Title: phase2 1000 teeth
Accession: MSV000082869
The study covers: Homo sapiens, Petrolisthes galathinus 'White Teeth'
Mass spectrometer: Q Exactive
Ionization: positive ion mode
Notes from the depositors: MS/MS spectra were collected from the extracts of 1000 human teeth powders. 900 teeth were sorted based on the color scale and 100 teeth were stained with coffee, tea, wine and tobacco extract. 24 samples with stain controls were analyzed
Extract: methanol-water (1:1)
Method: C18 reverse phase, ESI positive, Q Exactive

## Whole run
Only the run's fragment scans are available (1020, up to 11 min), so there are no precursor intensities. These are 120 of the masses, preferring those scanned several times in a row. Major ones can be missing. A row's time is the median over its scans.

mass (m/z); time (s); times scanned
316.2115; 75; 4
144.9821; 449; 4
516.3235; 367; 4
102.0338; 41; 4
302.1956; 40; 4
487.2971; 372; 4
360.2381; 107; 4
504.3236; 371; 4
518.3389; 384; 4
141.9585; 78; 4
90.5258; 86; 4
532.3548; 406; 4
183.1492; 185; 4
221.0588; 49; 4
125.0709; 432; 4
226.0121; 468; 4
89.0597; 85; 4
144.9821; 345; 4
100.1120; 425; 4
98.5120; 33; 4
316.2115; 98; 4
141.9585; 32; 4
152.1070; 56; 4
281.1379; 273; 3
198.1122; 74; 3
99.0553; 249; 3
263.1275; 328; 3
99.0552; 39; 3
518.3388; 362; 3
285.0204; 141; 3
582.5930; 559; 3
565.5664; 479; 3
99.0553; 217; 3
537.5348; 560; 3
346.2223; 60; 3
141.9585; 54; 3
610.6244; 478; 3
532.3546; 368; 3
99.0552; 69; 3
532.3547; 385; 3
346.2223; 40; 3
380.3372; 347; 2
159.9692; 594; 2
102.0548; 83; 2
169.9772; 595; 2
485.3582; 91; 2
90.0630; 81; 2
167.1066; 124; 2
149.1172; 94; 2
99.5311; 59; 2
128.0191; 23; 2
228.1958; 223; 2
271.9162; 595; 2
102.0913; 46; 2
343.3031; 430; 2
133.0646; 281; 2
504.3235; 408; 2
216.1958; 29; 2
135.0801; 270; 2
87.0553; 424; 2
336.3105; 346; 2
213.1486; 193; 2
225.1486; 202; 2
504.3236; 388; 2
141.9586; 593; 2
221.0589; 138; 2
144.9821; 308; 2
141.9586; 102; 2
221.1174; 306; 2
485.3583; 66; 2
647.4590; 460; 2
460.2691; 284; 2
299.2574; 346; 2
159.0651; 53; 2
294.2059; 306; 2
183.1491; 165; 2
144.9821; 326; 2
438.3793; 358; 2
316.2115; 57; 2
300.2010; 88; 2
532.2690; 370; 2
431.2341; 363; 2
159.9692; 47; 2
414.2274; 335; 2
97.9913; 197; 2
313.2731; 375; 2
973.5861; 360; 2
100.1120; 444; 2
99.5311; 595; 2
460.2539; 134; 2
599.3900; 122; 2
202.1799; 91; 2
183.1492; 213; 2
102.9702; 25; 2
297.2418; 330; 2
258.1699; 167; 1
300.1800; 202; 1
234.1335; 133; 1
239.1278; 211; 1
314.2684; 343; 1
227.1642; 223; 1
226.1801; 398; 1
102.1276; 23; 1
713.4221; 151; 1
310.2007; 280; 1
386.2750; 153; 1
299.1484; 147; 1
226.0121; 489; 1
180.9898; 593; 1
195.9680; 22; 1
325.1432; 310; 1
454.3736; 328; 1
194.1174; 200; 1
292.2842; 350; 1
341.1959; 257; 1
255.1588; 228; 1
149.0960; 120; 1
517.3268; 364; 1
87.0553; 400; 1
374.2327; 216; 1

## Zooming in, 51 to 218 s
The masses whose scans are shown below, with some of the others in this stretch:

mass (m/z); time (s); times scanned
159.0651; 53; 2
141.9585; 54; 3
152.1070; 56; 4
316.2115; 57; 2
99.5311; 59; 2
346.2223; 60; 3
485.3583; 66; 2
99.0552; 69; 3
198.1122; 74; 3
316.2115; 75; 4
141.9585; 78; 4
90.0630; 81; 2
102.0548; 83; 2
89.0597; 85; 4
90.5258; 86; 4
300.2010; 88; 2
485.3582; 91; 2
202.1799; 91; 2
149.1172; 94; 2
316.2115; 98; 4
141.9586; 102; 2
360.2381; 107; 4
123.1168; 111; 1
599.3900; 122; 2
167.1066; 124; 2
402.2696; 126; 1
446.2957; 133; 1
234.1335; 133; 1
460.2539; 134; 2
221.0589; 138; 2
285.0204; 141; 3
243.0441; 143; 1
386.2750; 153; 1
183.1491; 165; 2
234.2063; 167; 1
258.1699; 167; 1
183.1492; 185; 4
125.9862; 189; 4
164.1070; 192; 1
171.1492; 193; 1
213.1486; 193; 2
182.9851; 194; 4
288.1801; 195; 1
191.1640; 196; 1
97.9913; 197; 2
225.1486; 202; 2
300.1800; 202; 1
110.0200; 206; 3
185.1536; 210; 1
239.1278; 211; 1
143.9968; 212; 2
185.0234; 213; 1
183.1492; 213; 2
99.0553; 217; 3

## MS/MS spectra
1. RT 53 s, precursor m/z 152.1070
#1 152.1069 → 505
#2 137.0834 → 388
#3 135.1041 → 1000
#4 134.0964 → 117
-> Ion C9H14NO+, likely [M+H]+ of C9H13NO; structure open.
Peaks:
- m/z 152.1069 precursor
- m/z 137.0834 C8H11NO+•
- m/z 135.1041 C9H13N+•
- m/z 134.0964 C9H12N+ (loss of H2O)

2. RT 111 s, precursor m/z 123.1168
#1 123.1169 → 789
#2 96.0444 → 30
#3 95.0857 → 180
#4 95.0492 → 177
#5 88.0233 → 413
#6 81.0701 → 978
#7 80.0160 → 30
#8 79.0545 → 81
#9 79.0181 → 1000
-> Composition C9H15+; not identified further.

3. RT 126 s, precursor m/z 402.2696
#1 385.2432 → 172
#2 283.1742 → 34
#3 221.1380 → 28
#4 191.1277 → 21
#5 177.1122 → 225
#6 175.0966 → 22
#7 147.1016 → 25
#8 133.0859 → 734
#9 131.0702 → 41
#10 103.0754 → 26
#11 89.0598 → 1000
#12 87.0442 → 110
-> Ion C17H40NO9+, likely [M+NH4]+ of C17H36O9; structure open. Likely class: Organooxygen compounds.
Peaks:
- m/z 385.2432 C17H37O9+ (loss of NH3)
- m/z 177.1122 C8H17O4+
- m/z 133.0859 C6H13O3+
- m/z 131.0702 C6H11O3+
- m/z 89.0598 C4H9O2+
- m/z 87.0442 C4H7O2+
Structure candidates for C17H36O9 [M+NH4]+, most likely first:
- COCCOCCOCCOCCOCCOCCOCCOCCO, p=23%
- OCCOCCOCCOCCCOCCOCCOCCOCCO (in silico), p=6%
- OCCOCCOCCCOCCOCCOCCOCCOCCO (in silico), p=3%
- none of these, p=68%

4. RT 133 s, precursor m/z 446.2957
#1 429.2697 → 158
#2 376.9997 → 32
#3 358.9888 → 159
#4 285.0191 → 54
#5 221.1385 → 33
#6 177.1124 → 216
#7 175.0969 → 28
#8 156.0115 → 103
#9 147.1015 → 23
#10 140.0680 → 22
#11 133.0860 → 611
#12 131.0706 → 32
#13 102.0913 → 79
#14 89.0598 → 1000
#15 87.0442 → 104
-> Ion C19H44NO10+, likely [M+NH4]+ of C19H40O10; structure open. Likely class: Organooxygen compounds.
Peaks:
- m/z 429.2697 C19H41O10+ (loss of NH3)
- m/z 177.1124 C8H17O4+
- m/z 133.0860 C6H13O3+
- m/z 89.0598 C4H9O2+
- m/z 87.0442 C4H7O2+
Structure candidates for C19H40O10 [M+NH4]+, most likely first:
- CC(O)COCCOCCOCCOCCOCCOCCOCCOCCO, p=27%
- CC(CO)OCCOCCOCCOCCOCCOCCOCCOCCO (in silico), p=9%
- nonaethylene glycol monomethyl ether, COCCOCCOCCOCCOCCOCCOCCOCCOCCO, p=7%
- OCCCOCCOCCOCCOCCOCCOCCOCCOCCO (in silico), p=4%
- none of these, p=53%

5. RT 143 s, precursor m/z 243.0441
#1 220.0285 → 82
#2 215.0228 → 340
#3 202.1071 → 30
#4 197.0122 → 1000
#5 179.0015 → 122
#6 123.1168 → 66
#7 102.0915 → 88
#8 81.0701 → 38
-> No confident formula. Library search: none.

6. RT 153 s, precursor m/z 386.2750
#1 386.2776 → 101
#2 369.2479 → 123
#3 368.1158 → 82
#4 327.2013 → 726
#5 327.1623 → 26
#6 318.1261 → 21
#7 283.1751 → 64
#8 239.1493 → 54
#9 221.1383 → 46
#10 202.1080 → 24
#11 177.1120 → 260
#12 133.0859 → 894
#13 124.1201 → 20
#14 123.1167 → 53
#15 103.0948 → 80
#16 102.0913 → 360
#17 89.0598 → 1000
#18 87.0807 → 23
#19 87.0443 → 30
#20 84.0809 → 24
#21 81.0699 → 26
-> Composition C17H40NO8+; not identified further. Likely class: Organooxygen compounds.
Peaks:
- m/z 386.2776 precursor
- m/z 369.2479 C17H37O8+ (loss of NH3)
- m/z 327.2013 C14H31O8+ (loss of C3H9N)
- m/z 283.1751 C12H27O7+
- m/z 239.1493 C10H23O6+
- m/z 177.1120 C8H17O4+
- m/z 133.0859 C6H13O3+
- m/z 123.1167 C9H15+
- m/z 89.0598 C4H9O2+

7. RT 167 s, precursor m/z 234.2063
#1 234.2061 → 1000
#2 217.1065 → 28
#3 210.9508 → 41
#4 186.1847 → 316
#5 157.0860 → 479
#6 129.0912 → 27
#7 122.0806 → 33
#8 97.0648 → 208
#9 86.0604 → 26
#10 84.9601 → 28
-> Tentative composition C12H28NO3+.
Peaks:
- m/z 234.2061 precursor
- m/z 186.1847 C11H24NO+ (loss of CH4O2)
- m/z 122.0806 C4H12NO3+
- m/z 97.0648 C6H9O+
- m/z 86.0604 C4H8NO+

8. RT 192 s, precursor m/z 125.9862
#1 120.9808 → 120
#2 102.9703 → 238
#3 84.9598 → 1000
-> Likely calcium adduct ion: CaC3H4NO2+.

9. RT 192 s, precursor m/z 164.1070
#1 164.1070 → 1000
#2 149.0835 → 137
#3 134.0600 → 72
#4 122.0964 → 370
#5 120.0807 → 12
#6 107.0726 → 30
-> Likely 1-[4-(dimethylamino)phenyl]ethanone, CC(=O)c1ccc(N(C)C)cc1 (C10H13NO, [M+H]+).
Peaks:
- m/z 164.1070 precursor
- m/z 149.0835 C9H11NO+•
- m/z 134.0600 C8H8NO+ (loss of C2H6)
- m/z 122.0964 C8H12N+ (loss of C2H2O)
Structure candidates for C10H13NO [M+H]+, most likely first:
- 1-[4-(dimethylamino)phenyl]ethanone, CC(=O)c1ccc(N(C)C)cc1, p=72%
- 1-[3-(dimethylamino)phenyl]ethanone, CC(=O)c1cccc(N(C)C)c1, p=6%
- none of these, p=22%

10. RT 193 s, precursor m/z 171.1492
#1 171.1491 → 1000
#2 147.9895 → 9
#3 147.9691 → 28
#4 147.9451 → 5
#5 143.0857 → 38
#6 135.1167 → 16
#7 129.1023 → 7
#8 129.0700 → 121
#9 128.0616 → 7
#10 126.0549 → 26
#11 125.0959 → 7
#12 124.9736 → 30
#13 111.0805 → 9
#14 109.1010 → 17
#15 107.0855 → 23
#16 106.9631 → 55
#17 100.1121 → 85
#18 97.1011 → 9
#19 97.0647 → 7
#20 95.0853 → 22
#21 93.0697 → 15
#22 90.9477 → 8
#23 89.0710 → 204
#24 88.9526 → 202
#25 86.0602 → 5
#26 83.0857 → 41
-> Ion C9H19N2O+, likely [M+H]+ of C9H18N2O; structure open.

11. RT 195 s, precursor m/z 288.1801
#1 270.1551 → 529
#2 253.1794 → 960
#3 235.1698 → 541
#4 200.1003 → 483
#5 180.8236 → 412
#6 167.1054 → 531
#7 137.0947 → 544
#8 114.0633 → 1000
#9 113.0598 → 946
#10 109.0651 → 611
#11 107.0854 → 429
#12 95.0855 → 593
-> Composition C14H26NO5+; not identified further. A better scan would help confirm this.

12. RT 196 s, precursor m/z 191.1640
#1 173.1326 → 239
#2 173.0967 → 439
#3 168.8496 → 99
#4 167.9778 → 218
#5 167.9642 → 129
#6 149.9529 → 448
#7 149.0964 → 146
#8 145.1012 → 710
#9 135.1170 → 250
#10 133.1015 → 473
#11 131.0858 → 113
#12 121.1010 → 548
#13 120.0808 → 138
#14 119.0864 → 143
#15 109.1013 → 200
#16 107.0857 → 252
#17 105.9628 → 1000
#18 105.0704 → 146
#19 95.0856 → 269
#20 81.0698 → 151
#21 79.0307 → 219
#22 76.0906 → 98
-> No confident formula. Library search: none.

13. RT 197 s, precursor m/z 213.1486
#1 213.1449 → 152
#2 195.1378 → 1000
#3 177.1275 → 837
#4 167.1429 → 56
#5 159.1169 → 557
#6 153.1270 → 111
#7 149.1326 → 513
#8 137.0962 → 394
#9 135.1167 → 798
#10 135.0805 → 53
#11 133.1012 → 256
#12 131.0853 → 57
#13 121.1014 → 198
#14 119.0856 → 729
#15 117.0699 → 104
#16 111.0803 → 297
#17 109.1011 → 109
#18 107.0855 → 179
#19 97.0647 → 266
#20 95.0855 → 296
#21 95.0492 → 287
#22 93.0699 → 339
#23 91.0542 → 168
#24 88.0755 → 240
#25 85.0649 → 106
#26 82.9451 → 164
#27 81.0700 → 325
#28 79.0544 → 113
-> Ion C12H21O3+, likely [M+H]+ of C12H20O3; structure open.
Peaks:
- m/z 195.1378 C12H19O2+ (loss of H2O)
- m/z 177.1275 C12H17O+ (loss of 2 H2O)
- m/z 167.1429 C11H19O+ (loss of CH2O2)
- m/z 159.1169 C12H15+ (loss of 3 H2O)
- m/z 153.1270 C10H17O+ (loss of C2H4O2)
- m/z 149.1326 C11H17+ (loss of CH2O2 + H2O)
- m/z 137.0962 C9H13O+ (loss of C3H8O2)
- m/z 135.1167 C10H15+ (loss of C2H6O3)
- m/z 135.0805 C9H11O+
- m/z 133.1012 C10H13+
- m/z 131.0853 C10H11+
- m/z 121.1014 C9H13+ (loss of C3H8O3)
- m/z 119.0856 C9H11+
- m/z 117.0699 C9H9+
- m/z 111.0803 C7H11O+
- m/z 109.1011 C8H13+
- m/z 107.0855 C8H11+
- m/z 97.0647 C6H9O+
- m/z 95.0855 C7H11+
- m/z 95.0492 C6H7O+
- m/z 93.0699 C7H9+
- m/z 91.0542 C7H7+
- m/z 85.0649 C5H9O+
- m/z 81.0700 C6H9+
- m/z 79.0544 C6H7+

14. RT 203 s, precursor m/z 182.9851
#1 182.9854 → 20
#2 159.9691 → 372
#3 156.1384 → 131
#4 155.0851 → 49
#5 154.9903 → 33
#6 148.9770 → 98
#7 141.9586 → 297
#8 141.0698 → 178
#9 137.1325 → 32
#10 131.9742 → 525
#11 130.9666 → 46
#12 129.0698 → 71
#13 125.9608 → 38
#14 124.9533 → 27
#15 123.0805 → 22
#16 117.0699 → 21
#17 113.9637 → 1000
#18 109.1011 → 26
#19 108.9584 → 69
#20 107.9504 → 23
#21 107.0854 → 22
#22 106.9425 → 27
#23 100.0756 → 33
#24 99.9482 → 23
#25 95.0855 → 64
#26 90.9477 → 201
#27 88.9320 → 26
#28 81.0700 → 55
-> Likely inorganic or metal-containing ion.

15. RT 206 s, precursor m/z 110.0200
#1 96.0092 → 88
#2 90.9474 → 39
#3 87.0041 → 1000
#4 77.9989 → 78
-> Likely inorganic or metal-containing ion.

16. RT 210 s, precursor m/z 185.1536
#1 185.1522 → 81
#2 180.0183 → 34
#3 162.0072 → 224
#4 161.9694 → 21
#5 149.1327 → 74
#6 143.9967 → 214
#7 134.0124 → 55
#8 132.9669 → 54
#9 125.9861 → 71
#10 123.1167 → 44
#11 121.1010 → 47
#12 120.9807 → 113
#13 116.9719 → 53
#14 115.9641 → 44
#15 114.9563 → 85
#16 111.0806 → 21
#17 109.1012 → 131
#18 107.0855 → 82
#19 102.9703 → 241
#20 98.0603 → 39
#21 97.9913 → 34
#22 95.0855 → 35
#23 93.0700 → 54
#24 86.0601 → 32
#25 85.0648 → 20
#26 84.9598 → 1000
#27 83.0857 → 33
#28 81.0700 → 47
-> Ion C11H21O2+, likely [M+H]+ of C11H20O2; structure open. Much of the strong signal is not assigned to this ion.

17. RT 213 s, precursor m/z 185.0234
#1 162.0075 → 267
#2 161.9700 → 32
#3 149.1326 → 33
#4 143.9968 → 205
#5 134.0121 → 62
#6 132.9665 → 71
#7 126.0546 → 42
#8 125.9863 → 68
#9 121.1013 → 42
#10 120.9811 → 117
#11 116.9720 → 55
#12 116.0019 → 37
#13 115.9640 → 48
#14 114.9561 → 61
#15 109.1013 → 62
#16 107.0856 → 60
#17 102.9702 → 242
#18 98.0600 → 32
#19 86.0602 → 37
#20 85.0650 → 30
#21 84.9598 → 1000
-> Likely calcium adduct ion: CaC5H9N2O3+.

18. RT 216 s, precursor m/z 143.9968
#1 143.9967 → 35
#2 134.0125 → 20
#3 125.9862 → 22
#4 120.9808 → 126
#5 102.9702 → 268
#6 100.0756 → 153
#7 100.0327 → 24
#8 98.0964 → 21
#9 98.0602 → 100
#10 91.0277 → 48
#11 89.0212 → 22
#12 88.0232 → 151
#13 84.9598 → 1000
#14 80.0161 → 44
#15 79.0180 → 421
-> Likely calcium adduct ion: CaC3H6NO3+.

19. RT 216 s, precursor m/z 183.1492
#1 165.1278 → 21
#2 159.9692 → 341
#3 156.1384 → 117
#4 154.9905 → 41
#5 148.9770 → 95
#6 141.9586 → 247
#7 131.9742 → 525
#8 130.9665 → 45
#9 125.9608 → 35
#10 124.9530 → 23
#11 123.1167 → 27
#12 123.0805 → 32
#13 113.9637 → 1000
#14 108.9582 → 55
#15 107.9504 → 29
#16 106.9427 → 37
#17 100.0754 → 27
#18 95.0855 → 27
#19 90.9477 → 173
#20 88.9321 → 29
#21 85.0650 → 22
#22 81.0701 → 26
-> Tentative composition C10H19N2O+. This ion alone may not settle the call. Much of the strong signal is not assigned to this ion.

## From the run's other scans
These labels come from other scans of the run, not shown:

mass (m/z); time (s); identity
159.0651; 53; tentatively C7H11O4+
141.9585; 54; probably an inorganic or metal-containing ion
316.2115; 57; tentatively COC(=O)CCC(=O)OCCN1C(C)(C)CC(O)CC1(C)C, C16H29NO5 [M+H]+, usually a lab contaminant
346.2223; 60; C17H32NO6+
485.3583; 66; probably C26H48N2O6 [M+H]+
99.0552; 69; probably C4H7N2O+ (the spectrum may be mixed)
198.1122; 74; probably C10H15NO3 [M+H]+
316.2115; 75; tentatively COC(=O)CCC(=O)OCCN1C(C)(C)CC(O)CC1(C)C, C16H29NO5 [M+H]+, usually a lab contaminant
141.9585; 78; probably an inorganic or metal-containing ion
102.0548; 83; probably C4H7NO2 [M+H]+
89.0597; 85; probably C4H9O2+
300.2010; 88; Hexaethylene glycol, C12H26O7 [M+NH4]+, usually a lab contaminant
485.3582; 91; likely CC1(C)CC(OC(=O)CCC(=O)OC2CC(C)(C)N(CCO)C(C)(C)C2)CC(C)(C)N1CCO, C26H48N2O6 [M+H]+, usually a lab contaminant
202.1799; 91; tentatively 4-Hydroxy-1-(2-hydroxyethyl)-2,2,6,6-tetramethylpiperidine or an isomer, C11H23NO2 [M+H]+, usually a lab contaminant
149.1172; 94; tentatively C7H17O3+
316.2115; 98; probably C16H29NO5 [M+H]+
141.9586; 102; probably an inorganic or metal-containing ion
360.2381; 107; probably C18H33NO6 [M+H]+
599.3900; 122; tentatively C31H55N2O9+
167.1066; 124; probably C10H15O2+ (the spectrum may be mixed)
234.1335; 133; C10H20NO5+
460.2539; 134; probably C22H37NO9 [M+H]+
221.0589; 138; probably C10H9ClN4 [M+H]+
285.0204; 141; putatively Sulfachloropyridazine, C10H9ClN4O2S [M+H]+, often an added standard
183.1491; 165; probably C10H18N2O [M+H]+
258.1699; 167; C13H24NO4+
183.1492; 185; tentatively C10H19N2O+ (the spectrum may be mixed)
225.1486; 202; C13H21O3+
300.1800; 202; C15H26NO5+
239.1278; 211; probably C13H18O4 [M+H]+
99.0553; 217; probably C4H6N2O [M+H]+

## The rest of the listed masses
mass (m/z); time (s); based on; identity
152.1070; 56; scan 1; probably C9H13NO [M+H]+
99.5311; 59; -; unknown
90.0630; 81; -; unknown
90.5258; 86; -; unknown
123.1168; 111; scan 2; probably C9H15+
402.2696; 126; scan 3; probably C17H36O9 [M+NH4]+
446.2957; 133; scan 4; probably C19H40O10 [M+NH4]+
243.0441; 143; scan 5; unknown
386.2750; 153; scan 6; C17H40NO8+
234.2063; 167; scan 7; tentatively C12H28NO3+
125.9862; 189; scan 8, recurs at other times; probably a calcium adduct ion (perhaps background, or a peak's tail)
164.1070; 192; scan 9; likely 1-[4-(dimethylamino)phenyl]ethanone, C10H13NO [M+H]+
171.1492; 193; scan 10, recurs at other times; probably C9H18N2O [M+H]+ (perhaps background, or a peak's tail)
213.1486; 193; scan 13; probably C12H20O3 [M+H]+
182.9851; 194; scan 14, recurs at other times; probably an inorganic or metal-containing ion (perhaps background, or a peak's tail)
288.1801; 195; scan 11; probably C14H26NO5+
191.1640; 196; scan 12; unknown
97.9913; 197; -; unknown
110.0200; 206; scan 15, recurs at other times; probably an inorganic or metal-containing ion (perhaps background, or a peak's tail)
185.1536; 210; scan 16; probably C11H20O2 [M+H]+ (the spectrum may be mixed)
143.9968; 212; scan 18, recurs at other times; probably a calcium adduct ion (perhaps background, or a peak's tail)
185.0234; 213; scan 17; probably a calcium adduct ion
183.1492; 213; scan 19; tentatively C10H19N2O+ (the spectrum may be mixed)